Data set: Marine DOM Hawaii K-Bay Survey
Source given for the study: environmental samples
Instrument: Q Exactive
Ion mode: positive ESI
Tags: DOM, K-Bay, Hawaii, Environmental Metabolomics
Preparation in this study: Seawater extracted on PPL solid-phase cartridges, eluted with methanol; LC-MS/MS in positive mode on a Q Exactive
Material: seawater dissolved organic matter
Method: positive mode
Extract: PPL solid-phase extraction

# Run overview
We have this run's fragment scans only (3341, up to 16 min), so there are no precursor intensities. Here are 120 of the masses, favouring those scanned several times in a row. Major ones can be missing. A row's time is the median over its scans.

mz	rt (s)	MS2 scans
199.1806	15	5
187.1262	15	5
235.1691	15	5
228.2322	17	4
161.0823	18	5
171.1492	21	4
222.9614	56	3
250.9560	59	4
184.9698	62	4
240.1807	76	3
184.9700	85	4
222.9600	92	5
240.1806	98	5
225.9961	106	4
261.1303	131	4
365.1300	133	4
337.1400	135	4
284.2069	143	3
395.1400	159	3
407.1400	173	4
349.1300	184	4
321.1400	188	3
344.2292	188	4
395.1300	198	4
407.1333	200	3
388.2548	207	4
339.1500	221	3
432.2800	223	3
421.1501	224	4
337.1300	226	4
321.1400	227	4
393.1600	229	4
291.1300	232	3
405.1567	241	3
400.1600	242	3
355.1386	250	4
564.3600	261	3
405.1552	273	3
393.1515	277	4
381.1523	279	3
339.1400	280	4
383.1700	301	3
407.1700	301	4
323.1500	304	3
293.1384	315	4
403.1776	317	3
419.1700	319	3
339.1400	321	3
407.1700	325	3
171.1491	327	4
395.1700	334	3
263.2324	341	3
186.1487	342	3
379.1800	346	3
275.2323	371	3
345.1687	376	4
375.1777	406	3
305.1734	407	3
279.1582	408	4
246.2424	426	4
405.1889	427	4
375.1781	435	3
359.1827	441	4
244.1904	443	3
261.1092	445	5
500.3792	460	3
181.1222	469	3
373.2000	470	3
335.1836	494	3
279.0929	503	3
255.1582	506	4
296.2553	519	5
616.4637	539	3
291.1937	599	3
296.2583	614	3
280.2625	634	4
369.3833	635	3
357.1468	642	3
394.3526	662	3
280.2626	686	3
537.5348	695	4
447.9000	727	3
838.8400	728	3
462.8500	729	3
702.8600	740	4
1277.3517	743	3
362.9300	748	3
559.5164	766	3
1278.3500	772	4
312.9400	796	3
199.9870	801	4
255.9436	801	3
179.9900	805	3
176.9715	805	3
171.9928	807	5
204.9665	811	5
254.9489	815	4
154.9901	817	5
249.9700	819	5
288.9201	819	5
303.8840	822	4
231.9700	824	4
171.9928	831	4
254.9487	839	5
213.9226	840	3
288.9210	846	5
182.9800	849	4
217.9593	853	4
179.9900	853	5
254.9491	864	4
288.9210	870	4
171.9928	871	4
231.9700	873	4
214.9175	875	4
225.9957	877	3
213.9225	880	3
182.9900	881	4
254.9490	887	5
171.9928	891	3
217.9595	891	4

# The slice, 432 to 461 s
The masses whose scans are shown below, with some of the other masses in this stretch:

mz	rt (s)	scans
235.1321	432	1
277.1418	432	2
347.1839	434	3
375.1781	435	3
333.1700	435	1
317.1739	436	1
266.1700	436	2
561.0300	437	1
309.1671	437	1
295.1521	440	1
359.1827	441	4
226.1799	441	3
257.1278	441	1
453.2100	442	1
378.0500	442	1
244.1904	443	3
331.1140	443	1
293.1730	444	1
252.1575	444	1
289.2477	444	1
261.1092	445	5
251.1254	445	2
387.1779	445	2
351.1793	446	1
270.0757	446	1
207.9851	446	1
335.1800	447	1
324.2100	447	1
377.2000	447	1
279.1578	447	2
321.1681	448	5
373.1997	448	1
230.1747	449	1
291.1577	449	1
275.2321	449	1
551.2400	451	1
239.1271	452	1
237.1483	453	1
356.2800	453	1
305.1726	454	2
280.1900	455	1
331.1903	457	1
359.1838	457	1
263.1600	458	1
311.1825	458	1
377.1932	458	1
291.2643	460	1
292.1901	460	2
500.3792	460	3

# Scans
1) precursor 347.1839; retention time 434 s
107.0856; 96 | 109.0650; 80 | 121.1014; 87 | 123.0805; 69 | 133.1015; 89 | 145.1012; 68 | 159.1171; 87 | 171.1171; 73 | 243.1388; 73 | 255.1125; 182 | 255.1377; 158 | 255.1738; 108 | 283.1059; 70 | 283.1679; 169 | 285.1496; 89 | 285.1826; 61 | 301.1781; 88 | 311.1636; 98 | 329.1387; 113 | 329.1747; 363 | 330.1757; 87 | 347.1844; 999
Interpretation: The ion is C20H27O5+. Confidence 0.95.

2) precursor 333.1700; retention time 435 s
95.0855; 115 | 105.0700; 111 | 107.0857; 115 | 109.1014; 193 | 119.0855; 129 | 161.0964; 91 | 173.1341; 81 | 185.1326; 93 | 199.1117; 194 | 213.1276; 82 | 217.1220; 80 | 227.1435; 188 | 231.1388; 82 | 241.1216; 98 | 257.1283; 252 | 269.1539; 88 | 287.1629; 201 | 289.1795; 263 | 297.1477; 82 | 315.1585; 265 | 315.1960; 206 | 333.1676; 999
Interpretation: The ion is C19H25O5+. Confidence 0.98.

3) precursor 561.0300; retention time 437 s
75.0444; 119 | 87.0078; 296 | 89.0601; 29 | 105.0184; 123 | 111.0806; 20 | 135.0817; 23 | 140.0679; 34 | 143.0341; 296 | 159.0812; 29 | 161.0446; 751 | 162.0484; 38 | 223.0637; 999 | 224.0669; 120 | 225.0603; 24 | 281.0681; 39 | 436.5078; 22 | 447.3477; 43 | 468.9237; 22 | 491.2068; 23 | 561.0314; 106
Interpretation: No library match. Formula: undetermined. Small ions: 105.0184 C3H5O4+, 87.0078 C3H3O3+, 75.0444 C3H7O2+.

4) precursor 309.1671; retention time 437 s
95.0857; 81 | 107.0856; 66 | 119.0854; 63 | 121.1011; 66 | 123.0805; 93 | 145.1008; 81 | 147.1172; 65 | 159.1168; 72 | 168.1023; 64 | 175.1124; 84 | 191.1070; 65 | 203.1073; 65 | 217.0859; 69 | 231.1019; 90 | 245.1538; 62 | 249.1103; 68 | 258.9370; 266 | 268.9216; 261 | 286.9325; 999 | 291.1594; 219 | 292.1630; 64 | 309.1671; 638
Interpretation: Ion formula probably C15H26NaO5+. Much of the strong signal is not assigned to this ion.

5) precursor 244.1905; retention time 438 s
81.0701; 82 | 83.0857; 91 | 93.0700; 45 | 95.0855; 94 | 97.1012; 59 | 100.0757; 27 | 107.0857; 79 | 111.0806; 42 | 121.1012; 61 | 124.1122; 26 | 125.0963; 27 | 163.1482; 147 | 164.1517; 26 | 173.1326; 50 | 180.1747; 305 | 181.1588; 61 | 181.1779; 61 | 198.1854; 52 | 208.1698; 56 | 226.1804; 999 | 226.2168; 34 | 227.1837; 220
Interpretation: Ion C13H26NO3+, likely [M+H]+ of C13H25NO3; structure open. Confidence 0.97. Likely class: Fatty Acyls.
Possible structures for C13H25NO3 [M+H]+ (probability):
0.21 13-amino-13-oxotridecanoic acid, NC(=O)CCCCCCCCCCCC(=O)O (in silico)
0.79 not listed

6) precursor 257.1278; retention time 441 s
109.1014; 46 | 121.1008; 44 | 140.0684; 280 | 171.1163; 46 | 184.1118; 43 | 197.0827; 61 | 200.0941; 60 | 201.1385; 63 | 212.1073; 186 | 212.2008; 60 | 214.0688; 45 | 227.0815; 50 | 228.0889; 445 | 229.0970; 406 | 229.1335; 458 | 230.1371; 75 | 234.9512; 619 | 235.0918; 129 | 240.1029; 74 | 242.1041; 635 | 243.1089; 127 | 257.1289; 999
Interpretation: Assigned ions: 229.1335 C14H17N2O+, 229.0970 C13H13N2O2+. The ion is C15H17N2O2+. Confidence 0.96.

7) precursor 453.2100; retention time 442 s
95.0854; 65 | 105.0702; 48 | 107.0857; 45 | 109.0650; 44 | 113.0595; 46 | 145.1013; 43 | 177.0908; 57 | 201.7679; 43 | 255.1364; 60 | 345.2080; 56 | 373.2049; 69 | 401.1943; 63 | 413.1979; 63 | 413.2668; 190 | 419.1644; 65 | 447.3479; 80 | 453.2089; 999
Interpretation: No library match. Formula: undetermined. Small ions: 145.1013 C11H13+, 107.0857 C8H11+, 105.0702 C8H9+, 95.0854 C7H11+.

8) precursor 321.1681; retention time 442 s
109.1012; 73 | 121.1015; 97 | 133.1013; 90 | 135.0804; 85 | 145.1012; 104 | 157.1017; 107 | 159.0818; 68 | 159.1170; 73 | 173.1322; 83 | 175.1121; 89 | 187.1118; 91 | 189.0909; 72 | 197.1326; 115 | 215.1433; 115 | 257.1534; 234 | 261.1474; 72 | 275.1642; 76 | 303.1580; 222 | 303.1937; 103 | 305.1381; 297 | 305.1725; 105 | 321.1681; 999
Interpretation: Assigned product ions: 305.1381 C17H21O5+, 303.1580 C18H23O4+, 257.1534 C17H21O2+, 215.1433 C15H19O+. Ion C18H25O5+, likely [M+H]+ of C18H24O5; structure open. Confidence 0.84.

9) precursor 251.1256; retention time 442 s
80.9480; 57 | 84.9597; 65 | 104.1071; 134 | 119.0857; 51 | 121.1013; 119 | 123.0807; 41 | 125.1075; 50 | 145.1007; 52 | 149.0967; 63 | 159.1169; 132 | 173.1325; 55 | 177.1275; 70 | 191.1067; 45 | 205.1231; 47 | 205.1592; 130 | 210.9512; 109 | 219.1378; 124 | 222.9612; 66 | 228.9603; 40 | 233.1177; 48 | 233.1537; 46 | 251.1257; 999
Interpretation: Ion formula probably C12H20NaO4+. This scan alone may not settle the call.

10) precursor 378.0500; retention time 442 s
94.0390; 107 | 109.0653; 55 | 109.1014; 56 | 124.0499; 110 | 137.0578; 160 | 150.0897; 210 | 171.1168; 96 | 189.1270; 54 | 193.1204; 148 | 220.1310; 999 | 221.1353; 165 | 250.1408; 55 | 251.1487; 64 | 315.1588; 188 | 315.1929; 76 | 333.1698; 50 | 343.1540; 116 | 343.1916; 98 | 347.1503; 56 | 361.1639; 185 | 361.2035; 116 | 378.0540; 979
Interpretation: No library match. Formula: undetermined. Small ions: 171.1168 C13H15+, 124.0499 C5H6N3O+, 109.1014 C8H13+, 109.0653 C7H9O+.

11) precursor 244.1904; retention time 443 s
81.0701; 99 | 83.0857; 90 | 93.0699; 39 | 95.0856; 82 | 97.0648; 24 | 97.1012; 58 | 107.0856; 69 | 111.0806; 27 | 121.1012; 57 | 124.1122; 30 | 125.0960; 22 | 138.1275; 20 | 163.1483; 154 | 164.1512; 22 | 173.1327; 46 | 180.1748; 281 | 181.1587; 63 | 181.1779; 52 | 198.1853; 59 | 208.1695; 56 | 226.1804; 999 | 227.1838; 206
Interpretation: Fragment formulas: 226.1804 C13H24NO2+, 180.1748 C12H22N+, 163.1483 C12H19+, 81.0701 C6H9+. Ion C13H26NO3+, likely [M+H]+ of C13H25NO3; structure open. Confidence 0.97. Likely class: Fatty Acyls.
Possible structures for C13H25NO3 [M+H]+ (probability):
0.21 13-amino-13-oxotridecanoic acid, NC(=O)CCCCCCCCCCCC(=O)O (in silico)
0.79 not listed

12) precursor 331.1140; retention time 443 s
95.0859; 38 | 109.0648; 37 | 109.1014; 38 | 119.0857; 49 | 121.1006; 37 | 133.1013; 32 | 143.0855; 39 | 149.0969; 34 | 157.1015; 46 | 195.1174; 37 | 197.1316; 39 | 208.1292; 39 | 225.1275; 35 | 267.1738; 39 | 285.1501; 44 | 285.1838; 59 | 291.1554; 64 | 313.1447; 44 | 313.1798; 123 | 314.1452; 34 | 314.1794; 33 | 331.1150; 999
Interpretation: The ion is C16H20NaO6+. Another ion of the same compound would help confirm this.

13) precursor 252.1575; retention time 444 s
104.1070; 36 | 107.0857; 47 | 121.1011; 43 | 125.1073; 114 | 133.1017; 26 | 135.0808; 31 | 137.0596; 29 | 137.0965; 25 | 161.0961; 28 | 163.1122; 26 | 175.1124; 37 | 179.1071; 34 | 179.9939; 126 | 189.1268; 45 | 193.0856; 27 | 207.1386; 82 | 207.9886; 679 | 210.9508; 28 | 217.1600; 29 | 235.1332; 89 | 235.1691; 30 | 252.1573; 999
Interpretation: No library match. Formula: undetermined. Small ions: 121.1011 C9H13+, 104.1070 C5H14NO+.

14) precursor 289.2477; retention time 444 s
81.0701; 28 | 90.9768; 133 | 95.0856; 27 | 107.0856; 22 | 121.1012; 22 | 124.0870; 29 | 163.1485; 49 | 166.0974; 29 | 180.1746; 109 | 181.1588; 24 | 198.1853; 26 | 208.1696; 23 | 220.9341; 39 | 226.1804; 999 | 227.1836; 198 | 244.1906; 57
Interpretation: Assigned product ions: 226.1804 C13H24NO2+, 180.1746 C12H22N+. Ion formula probably C15H33N2O3+. Confidence 0.61.

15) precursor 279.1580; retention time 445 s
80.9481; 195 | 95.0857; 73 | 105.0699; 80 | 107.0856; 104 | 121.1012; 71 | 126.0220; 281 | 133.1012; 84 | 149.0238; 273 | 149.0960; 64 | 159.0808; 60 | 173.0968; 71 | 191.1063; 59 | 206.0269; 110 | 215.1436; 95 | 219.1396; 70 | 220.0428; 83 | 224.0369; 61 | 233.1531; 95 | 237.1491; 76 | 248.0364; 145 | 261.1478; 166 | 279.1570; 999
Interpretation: Ion formula probably C16H23O4+. Confidence 0.90.

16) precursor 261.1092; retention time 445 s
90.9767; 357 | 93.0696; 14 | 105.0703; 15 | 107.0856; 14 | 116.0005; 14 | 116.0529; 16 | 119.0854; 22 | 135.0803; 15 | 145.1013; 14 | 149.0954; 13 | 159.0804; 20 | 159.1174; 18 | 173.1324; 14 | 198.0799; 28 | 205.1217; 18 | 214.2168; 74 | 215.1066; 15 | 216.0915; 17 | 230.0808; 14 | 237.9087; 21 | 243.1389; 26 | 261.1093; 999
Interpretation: Ion formula probably C13H18NaO4+. Another ion of the same compound would help confirm this.

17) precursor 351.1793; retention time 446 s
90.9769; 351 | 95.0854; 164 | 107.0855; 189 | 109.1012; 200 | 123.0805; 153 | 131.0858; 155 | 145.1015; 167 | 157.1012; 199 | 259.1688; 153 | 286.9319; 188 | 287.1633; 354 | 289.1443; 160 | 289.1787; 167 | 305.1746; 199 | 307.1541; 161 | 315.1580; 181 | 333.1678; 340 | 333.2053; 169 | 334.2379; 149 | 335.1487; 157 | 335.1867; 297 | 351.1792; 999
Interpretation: Assigned ions: 333.1678 C19H25O5+, 287.1633 C18H23O3+. Ion C19H27O6+, likely [M+H]+ of C19H26O6; structure open. Confidence 0.77.

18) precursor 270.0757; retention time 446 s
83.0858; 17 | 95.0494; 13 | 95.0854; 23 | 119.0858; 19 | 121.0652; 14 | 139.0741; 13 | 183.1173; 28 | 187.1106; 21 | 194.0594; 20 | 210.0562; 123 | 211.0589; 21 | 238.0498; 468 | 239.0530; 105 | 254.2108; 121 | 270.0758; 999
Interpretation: Assigned ions: 238.0498 C14H8NO3+, 210.0562 C13H8NO2+, 194.0594 C13H8NO+. Ion C15H12NO4+, likely [M+H]+ of C15H11NO4; structure open. Confidence 0.96.
Possible structures for C15H11NO4 [M+H]+ (probability):
0.22 COC(=O)c1cccc2oc(-c3ccccc3O)nc12
0.03 Mycemycin A, COC(=O)c1cccc2c1NC(=O)c1ccccc1O2
0.75 not listed

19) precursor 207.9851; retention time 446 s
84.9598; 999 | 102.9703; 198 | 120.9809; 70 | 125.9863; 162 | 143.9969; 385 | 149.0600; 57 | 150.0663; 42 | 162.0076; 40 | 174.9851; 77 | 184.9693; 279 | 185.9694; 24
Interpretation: Reads as inorganic or metal-containing ion. Confidence 0.80.

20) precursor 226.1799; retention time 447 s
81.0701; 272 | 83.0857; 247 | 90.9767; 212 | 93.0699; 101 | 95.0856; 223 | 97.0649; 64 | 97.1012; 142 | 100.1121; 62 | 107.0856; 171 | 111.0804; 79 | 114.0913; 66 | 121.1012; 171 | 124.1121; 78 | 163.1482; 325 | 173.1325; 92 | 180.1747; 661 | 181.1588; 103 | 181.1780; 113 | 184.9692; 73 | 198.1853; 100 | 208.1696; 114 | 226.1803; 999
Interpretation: Comes out with scan 5, and together they fit one molecule, C13H25NO3, as [M+H]+ there and [M+H-H2O]+ here. The ion is then C13H24NO2+.

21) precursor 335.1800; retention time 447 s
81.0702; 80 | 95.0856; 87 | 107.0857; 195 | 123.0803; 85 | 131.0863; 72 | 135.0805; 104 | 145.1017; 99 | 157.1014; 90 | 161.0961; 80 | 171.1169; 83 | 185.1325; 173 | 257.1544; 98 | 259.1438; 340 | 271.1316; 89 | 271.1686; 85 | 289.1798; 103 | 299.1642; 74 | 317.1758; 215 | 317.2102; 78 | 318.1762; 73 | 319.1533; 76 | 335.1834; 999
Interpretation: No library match. Formula: undetermined. Small ions: 171.1169 C13H15+, 157.1014 C12H13+, 145.1017 C11H13+, 107.0857 C8H11+, 95.0856 C7H11+.

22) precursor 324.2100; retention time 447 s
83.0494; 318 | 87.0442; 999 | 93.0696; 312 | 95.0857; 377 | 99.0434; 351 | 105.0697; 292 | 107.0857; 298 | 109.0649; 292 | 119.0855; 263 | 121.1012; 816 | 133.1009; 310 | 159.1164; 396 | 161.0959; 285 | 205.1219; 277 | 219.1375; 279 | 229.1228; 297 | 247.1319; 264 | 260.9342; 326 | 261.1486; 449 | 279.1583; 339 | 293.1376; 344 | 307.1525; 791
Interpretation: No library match. Formula: undetermined. Small ions: 159.1164 C12H15+, 121.1012 C9H13+, 95.0857 C7H11+, 93.0696 C7H9+, 87.0442 C4H7O2+.

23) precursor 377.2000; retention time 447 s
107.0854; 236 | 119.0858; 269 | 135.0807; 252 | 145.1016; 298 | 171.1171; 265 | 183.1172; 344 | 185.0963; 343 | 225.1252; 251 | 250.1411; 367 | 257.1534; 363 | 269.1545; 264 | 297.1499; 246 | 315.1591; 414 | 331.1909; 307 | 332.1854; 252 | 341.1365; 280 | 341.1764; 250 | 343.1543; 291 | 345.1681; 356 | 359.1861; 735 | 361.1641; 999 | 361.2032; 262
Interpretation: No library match. Formula: undetermined. Small ions: 171.1171 C13H15+, 145.1016 C11H13+, 119.0858 C9H11+, 107.0854 C8H11+.

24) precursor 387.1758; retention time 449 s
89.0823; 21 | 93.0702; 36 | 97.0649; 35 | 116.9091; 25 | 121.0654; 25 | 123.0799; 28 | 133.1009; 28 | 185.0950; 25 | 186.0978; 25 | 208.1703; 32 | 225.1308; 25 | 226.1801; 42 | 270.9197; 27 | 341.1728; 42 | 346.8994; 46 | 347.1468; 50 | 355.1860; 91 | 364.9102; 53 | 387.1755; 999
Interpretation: The ion is C20H28NaO6+. This scan alone may not settle the call.

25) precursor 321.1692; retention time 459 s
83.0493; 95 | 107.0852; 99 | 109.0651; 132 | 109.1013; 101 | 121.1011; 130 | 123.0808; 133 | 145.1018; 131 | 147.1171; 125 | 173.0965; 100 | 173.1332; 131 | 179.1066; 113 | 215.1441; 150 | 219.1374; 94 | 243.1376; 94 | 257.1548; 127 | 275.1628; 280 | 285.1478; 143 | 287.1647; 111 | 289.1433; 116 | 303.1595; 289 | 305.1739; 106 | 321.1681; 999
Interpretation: Fragments: 303.1595 C18H23O4+, 285.1478 C18H21O3+, 275.1628 C17H23O3+, 215.1441 C15H19O+. The ion is C18H25O5+. Confidence 0.99.

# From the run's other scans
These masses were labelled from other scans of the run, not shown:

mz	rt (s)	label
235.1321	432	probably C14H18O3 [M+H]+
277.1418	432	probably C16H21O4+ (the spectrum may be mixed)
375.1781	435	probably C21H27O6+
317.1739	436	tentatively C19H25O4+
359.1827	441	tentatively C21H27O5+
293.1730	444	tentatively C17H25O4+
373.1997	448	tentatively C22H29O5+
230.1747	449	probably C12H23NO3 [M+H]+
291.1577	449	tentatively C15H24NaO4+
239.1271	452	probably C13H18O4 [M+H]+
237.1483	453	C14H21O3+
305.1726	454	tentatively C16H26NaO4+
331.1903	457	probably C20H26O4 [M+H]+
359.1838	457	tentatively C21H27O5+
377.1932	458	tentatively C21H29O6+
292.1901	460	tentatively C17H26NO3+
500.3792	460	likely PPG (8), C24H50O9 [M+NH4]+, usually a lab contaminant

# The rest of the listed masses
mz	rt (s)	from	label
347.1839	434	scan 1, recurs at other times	C20H27O5+ (perhaps background, or a peak's tail)
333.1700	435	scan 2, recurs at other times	C19H25O5+ (perhaps background, or a peak's tail)
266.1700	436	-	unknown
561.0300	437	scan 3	unknown
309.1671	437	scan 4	tentatively C15H26NaO5+ (the spectrum may be mixed)
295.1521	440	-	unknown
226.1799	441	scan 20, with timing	probably [M+H-H2O]+ of the molecule that gives 244.1904 (C13H25NO3)
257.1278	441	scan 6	C15H17N2O2+
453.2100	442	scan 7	unknown
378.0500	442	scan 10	unknown
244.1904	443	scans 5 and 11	probably C13H25NO3 [M+H]+
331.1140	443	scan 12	probably C16H20NaO6+
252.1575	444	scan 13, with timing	probably [M+Na]+ of the molecule that gives 230.1747 (C12H23NO3)
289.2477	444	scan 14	tentatively C15H33N2O3+
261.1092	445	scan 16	tentatively C13H18NaO4+
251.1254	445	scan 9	tentatively C12H20NaO4+
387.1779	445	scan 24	probably C20H28NaO6+
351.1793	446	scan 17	probably C19H26O6 [M+H]+
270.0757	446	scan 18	probably C15H11NO4 [M+H]+
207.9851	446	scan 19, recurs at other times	probably an inorganic or metal-containing ion (perhaps background, or a peak's tail)
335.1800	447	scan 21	unknown
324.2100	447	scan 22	unknown
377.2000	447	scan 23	unknown
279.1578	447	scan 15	tentatively C16H23O4+
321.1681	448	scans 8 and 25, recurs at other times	probably C18H24O5 [M+H]+ (perhaps background, or a peak's tail)
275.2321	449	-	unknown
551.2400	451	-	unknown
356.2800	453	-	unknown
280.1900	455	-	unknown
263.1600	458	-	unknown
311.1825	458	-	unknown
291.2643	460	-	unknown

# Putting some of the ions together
- At 443 s, 2 masses probably come from one molecule, C13H25NO3: 244.1904 [M+H]+ and 226.1799 [M+H-H2O]+.
- At 449 s, 2 masses probably come from one molecule, C12H23NO3: 230.1747 [M+H]+ and 252.1575 [M+Na]+.